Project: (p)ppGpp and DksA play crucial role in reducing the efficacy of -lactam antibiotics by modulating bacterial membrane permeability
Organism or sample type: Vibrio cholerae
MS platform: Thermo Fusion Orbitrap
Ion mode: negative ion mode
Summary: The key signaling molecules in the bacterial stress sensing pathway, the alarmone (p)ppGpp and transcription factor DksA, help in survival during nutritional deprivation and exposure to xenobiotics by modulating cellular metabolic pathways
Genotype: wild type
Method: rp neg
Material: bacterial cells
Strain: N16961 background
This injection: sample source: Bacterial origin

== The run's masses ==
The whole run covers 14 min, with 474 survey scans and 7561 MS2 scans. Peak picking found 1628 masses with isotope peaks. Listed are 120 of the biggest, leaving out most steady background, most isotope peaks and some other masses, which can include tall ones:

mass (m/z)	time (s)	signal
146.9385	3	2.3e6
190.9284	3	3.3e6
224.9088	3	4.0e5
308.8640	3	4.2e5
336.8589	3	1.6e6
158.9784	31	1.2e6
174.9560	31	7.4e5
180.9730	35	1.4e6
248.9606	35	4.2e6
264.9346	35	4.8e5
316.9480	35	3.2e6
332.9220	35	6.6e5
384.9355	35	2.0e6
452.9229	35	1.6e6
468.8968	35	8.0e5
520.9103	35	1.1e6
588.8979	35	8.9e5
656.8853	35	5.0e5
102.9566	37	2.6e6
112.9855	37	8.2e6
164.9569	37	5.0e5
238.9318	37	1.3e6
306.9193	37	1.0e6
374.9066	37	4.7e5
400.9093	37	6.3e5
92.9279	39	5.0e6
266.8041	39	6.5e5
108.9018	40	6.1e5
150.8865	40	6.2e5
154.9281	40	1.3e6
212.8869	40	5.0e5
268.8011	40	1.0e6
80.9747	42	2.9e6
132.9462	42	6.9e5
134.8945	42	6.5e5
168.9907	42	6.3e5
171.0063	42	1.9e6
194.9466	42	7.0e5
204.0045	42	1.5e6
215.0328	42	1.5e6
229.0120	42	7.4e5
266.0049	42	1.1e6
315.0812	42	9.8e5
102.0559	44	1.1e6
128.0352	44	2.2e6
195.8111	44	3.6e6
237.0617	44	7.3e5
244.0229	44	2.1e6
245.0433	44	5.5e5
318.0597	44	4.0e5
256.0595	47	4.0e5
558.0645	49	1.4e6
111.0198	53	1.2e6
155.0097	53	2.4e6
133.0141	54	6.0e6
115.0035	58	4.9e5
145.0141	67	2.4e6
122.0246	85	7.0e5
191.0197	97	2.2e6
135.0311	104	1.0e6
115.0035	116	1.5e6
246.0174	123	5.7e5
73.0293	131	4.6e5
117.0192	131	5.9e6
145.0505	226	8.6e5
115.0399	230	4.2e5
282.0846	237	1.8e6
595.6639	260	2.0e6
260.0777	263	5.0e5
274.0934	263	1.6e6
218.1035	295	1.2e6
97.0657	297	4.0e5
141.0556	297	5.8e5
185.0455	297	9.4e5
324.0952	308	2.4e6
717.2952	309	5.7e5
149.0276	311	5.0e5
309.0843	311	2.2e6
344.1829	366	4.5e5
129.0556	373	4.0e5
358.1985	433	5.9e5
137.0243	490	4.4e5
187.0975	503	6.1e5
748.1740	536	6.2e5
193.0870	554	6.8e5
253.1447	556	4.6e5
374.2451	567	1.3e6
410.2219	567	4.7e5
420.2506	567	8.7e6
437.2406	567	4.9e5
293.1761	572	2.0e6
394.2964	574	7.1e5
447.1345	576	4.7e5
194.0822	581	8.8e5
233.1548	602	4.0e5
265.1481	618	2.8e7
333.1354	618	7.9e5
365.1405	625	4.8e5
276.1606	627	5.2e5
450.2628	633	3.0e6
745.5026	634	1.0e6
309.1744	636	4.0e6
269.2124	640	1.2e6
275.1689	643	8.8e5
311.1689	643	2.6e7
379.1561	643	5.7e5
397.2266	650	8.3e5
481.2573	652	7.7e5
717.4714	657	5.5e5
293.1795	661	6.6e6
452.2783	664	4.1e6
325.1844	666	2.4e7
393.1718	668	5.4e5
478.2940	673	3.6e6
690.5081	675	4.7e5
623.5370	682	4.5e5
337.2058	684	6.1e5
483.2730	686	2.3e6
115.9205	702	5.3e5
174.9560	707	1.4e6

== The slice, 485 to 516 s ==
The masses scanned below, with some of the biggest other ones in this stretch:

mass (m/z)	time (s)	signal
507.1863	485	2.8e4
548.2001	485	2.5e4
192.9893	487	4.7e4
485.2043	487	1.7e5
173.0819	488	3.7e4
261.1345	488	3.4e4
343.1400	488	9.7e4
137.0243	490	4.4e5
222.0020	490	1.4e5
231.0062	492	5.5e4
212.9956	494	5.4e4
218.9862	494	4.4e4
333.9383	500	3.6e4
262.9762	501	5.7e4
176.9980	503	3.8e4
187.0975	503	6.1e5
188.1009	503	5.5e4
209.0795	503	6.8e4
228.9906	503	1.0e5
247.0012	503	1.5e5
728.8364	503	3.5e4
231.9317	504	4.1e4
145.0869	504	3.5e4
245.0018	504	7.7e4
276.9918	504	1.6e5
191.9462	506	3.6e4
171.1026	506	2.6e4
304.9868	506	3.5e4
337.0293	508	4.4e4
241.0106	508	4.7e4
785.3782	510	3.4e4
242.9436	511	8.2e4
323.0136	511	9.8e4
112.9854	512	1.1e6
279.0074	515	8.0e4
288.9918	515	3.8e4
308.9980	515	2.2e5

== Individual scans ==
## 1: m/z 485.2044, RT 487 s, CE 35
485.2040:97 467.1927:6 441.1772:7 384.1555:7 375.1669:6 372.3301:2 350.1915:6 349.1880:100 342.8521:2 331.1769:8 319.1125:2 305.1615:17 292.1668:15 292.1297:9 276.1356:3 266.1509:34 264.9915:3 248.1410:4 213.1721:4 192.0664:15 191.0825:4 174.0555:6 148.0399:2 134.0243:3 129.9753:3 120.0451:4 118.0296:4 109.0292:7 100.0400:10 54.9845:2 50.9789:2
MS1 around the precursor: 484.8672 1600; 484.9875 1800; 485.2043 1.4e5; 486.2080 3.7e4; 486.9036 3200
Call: Ion C24H29N4O7-, likely [M-H]- of C24H30N4O7; structure open. Estimated probability 0.97. Likely class: Benzene and substituted derivatives.
Chance of each structure for C24H30N4O7 [M-H]-:
  CC1OC(c2cccc(O)c2O)=NC1C(=O)NCCCNCCCNC(=O)c1cccc(O)c1O (in silico), p=22%
  CC1OC(c2ccc(O)c(O)c2)=NC1C(=O)NCCCNCCCNC(=O)c1cccc(O)c1O, p=5%
  other, p=73%
Peak assignments:
  100.0400 C4H6NO2-
  109.0292 C6H5O2-
  118.0296 C7H4NO-
  174.0555 C10H8NO2-
  192.0664 C10H10NO3-
  266.1509 C13H20N3O3-
  292.1297 C14H18N3O4-
  292.1668 C15H22N3O3-
  305.1615 C15H21N4O3-
  331.1769 C17H23N4O3-
  349.1880 C17H25N4O4-
  375.1669 C18H23N4O5-
  384.1555 C20H22N3O5-
  441.1772 C22H25N4O6- (C2H4O lost)
  467.1927 C24H27N4O6- (H2O lost)
  485.2040 C24H29N4O7- precursor

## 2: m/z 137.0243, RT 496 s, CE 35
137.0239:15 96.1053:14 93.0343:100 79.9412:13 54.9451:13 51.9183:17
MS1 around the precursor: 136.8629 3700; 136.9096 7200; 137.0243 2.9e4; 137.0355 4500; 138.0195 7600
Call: Ion C7H5O3-, likely [M-H]- of C7H6O3; structure open. Estimated probability 0.95.
Chance of each structure for C7H6O3 [M-H]-:
  Salicylic acid, O=C(O)c1ccccc1O, p=34%
  4-Hydroxybenzoic acid, O=C(O)c1ccc(O)cc1, p=3%
  other, p=63%
Peak assignments:
  93.0343 C6H5O- (CO2 lost)
  137.0239 C7H5O3- precursor

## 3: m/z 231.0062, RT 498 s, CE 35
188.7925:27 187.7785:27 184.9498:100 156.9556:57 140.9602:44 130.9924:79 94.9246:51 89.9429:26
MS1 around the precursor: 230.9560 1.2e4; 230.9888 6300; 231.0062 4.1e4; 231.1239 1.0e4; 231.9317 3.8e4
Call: Likely inorganic or metal-containing ion. Estimated probability 0.80.

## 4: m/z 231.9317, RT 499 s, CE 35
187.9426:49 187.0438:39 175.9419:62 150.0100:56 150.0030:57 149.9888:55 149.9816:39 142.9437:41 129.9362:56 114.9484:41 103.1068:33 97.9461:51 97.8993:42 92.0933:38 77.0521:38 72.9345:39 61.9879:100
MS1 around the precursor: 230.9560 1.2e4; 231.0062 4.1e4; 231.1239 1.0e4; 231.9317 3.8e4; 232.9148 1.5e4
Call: Likely inorganic or metal-containing ion. A better scan would help confirm this. Estimated probability 0.78.

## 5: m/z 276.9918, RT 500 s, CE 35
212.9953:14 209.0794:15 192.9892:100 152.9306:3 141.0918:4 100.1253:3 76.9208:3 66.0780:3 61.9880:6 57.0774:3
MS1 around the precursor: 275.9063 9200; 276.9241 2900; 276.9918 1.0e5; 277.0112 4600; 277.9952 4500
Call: The ion is C6H4F6NaO4-. Another ion of the same compound would help confirm this. Estimated probability 0.95.
Peak assignments:
  192.9892 C5H2F4NaO2- (CH2F2O2 lost)
  212.9953 C5H3F5NaO2- (CHFO2 lost)

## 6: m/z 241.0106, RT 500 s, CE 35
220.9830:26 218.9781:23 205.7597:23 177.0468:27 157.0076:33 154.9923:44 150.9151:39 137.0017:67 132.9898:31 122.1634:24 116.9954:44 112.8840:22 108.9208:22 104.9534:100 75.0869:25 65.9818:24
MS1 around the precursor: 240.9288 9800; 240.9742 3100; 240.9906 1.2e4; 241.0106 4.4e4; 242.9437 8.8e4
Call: Best ion formula, uncertain: C6H4F7O2-. A better scan would help confirm this. Some main peaks are unassigned, so the spectrum may be mixed.

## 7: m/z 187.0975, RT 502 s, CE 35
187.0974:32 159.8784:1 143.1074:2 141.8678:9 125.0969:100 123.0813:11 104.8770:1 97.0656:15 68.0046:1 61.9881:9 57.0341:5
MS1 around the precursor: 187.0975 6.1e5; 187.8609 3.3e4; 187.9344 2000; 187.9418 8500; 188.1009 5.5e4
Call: Ion C9H15O4-, likely [M-H]- of C9H16O4; structure open. Estimated probability 0.89.
Chance of each structure for C9H16O4 [M-H]-:
  Azelaic acid, O=C(O)CCCCCCCC(=O)O, p=29%
  other, p=71%
Peak assignments:
  57.0341 C3H5O-
  97.0656 C6H9O- (C3H6O3 lost)
  123.0813 C8H11O- (CH2O2 + H2O lost)
  125.0969 C8H13O- (CH2O3 lost)
  187.0974 C9H15O4- precursor

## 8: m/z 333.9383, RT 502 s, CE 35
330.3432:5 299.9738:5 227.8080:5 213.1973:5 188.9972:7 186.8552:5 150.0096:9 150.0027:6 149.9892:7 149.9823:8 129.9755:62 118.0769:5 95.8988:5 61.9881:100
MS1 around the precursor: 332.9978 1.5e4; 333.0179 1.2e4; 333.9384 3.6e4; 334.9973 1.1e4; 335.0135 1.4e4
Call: Reads as salt cluster ion (C4NO7F6Na2-). Estimated probability 0.97.

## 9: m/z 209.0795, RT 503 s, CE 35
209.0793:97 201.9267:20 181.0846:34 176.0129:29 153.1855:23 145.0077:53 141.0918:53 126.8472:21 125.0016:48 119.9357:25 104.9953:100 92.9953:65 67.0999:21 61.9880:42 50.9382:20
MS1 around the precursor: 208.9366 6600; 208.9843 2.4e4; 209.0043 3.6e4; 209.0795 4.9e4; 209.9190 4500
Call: Elutes with scan 7, and the two masses fit one molecule, C9H16O4, as [M-H]- there and [M+Na-2H]- here. That would make the ion C9H14NaO4-.
Peak assignments:
  92.9953 C3H2NaO2-
  104.9953 C4H2NaO2-
  141.0918 C8H13O2- (CHNaO2 lost)
  181.0846 C8H14NaO3- (CO lost)
  209.0793 C9H14NaO4- precursor

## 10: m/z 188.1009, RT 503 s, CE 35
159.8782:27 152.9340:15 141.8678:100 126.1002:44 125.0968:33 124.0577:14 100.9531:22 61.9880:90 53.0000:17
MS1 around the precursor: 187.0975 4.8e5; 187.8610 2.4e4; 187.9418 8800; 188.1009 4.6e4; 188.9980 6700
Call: The ion is C9H15O4-. What was isolated is the M+1 isotope of that ion.

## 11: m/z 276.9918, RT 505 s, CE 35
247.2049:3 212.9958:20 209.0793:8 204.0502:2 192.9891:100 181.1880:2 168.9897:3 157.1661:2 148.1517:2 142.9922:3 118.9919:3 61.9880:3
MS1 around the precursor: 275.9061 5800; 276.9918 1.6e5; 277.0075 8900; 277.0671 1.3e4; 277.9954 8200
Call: The ion is C6H4F6NaO4-. Another ion of the same compound would help confirm this. Estimated probability 0.95.
Peak assignments:
  192.9891 C5H2F4NaO2- (CH2F2O2 lost)
  212.9958 C5H3F5NaO2- (CHFO2 lost)

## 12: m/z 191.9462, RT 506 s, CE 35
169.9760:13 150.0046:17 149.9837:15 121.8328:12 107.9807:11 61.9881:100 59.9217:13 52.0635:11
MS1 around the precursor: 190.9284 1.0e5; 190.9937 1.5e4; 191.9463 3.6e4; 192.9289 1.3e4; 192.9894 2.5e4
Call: Likely inorganic or metal-containing ion. A better scan would help confirm this. Estimated probability 0.78.

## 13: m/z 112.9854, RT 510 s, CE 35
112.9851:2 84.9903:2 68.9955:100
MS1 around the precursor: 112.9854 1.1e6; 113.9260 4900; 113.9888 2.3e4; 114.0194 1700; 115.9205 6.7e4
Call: Likely Trifluoroacetic acid, O=C(O)C(F)(F)F (C2HF3O2, [M-H]-). Estimated probability 0.81. Likely class: Carboxylic acids and derivatives.
Chance of each structure for C2HF3O2 [M-H]-:
  Trifluoroacetic acid, O=C(O)C(F)(F)F, p=81%
  other, p=19%
Peak assignments:
  68.9955 CF3- (CO2 lost)
  112.9851 C2F3O2- precursor

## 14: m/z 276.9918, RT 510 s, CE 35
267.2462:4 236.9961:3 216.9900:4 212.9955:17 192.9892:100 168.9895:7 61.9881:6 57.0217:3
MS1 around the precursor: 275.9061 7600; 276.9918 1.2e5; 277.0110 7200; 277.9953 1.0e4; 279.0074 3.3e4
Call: The ion is C6H4F6NaO4-. Another ion of the same compound would help confirm this. Estimated probability 0.96.
Peak assignments:
  168.9895 C3H2F4NaO2-
  192.9892 C5H2F4NaO2- (CH2F2O2 lost)
  212.9955 C5H3F5NaO2- (CHFO2 lost)

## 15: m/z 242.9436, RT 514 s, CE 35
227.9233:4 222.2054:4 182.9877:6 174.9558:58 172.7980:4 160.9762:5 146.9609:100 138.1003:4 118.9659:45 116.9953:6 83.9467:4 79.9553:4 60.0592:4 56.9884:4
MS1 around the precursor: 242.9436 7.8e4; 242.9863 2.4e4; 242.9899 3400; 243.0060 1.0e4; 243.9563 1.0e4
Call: Likely inorganic or metal-containing ion. A better scan would help confirm this. Estimated probability 0.78.

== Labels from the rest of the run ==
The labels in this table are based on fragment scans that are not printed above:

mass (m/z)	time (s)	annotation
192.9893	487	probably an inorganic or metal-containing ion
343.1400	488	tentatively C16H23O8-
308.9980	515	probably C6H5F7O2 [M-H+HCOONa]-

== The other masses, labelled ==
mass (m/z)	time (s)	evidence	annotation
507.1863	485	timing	probably [M+Na-2H]- of the molecule that gives 485.2043 (C24H30N4O7)
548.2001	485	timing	probably [M+NO3]- of the molecule that gives 485.2043 (C24H30N4O7)
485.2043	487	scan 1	probably C24H30N4O7 [M-H]-
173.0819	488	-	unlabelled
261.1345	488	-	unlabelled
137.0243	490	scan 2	probably C7H6O3 [M-H]-
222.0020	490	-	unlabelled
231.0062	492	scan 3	probably an inorganic or metal-containing ion
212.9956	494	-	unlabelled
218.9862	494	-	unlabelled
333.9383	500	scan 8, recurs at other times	probably a salt cluster ion (perhaps background, or a peak's tail)
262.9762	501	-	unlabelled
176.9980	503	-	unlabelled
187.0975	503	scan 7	probably C9H16O4 [M-H]-
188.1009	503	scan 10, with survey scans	probably an isotope peak of 187.0975
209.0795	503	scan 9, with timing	probably [M+Na-2H]- of the molecule that gives 187.0975 (C9H16O4)
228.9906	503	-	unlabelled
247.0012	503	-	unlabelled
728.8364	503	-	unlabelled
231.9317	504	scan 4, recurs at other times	probably an inorganic or metal-containing ion (perhaps background, or a peak's tail)
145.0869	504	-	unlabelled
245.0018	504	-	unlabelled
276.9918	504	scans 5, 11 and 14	probably C6H4F6NaO4-
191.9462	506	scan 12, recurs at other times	probably an inorganic or metal-containing ion (perhaps background, or a peak's tail)
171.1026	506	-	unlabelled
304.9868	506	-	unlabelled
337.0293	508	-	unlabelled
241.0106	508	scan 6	tentatively C6H4F7O2- (the spectrum may be mixed)
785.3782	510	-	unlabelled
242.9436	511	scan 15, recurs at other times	probably an inorganic or metal-containing ion (perhaps background, or a peak's tail)
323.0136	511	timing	probably [M-H+CH3COONa]- of the molecule that gives 308.9980 (C6H5F7O2)
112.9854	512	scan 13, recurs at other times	likely Trifluoroacetic acid, C2HF3O2 [M-H]-, usually a lab contaminant (perhaps background, or a peak's tail)
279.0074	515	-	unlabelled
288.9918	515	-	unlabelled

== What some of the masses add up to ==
- At 487 s, 3 masses probably come from one molecule, C24H30N4O7: 485.2043 [M-H]-, 548.2001 [M+NO3]- and 507.1863 [M+Na-2H]-.
- At 503 s, 2 masses probably come from one molecule, C9H16O4: 187.0975 [M-H]- and 209.0795 [M+Na-2H]-.
- At 515 s, 2 masses probably come from one molecule, C6H5F7O2: 308.9980 [M-H+HCOONa]- and 323.0136 [M-H+CH3COONa]-.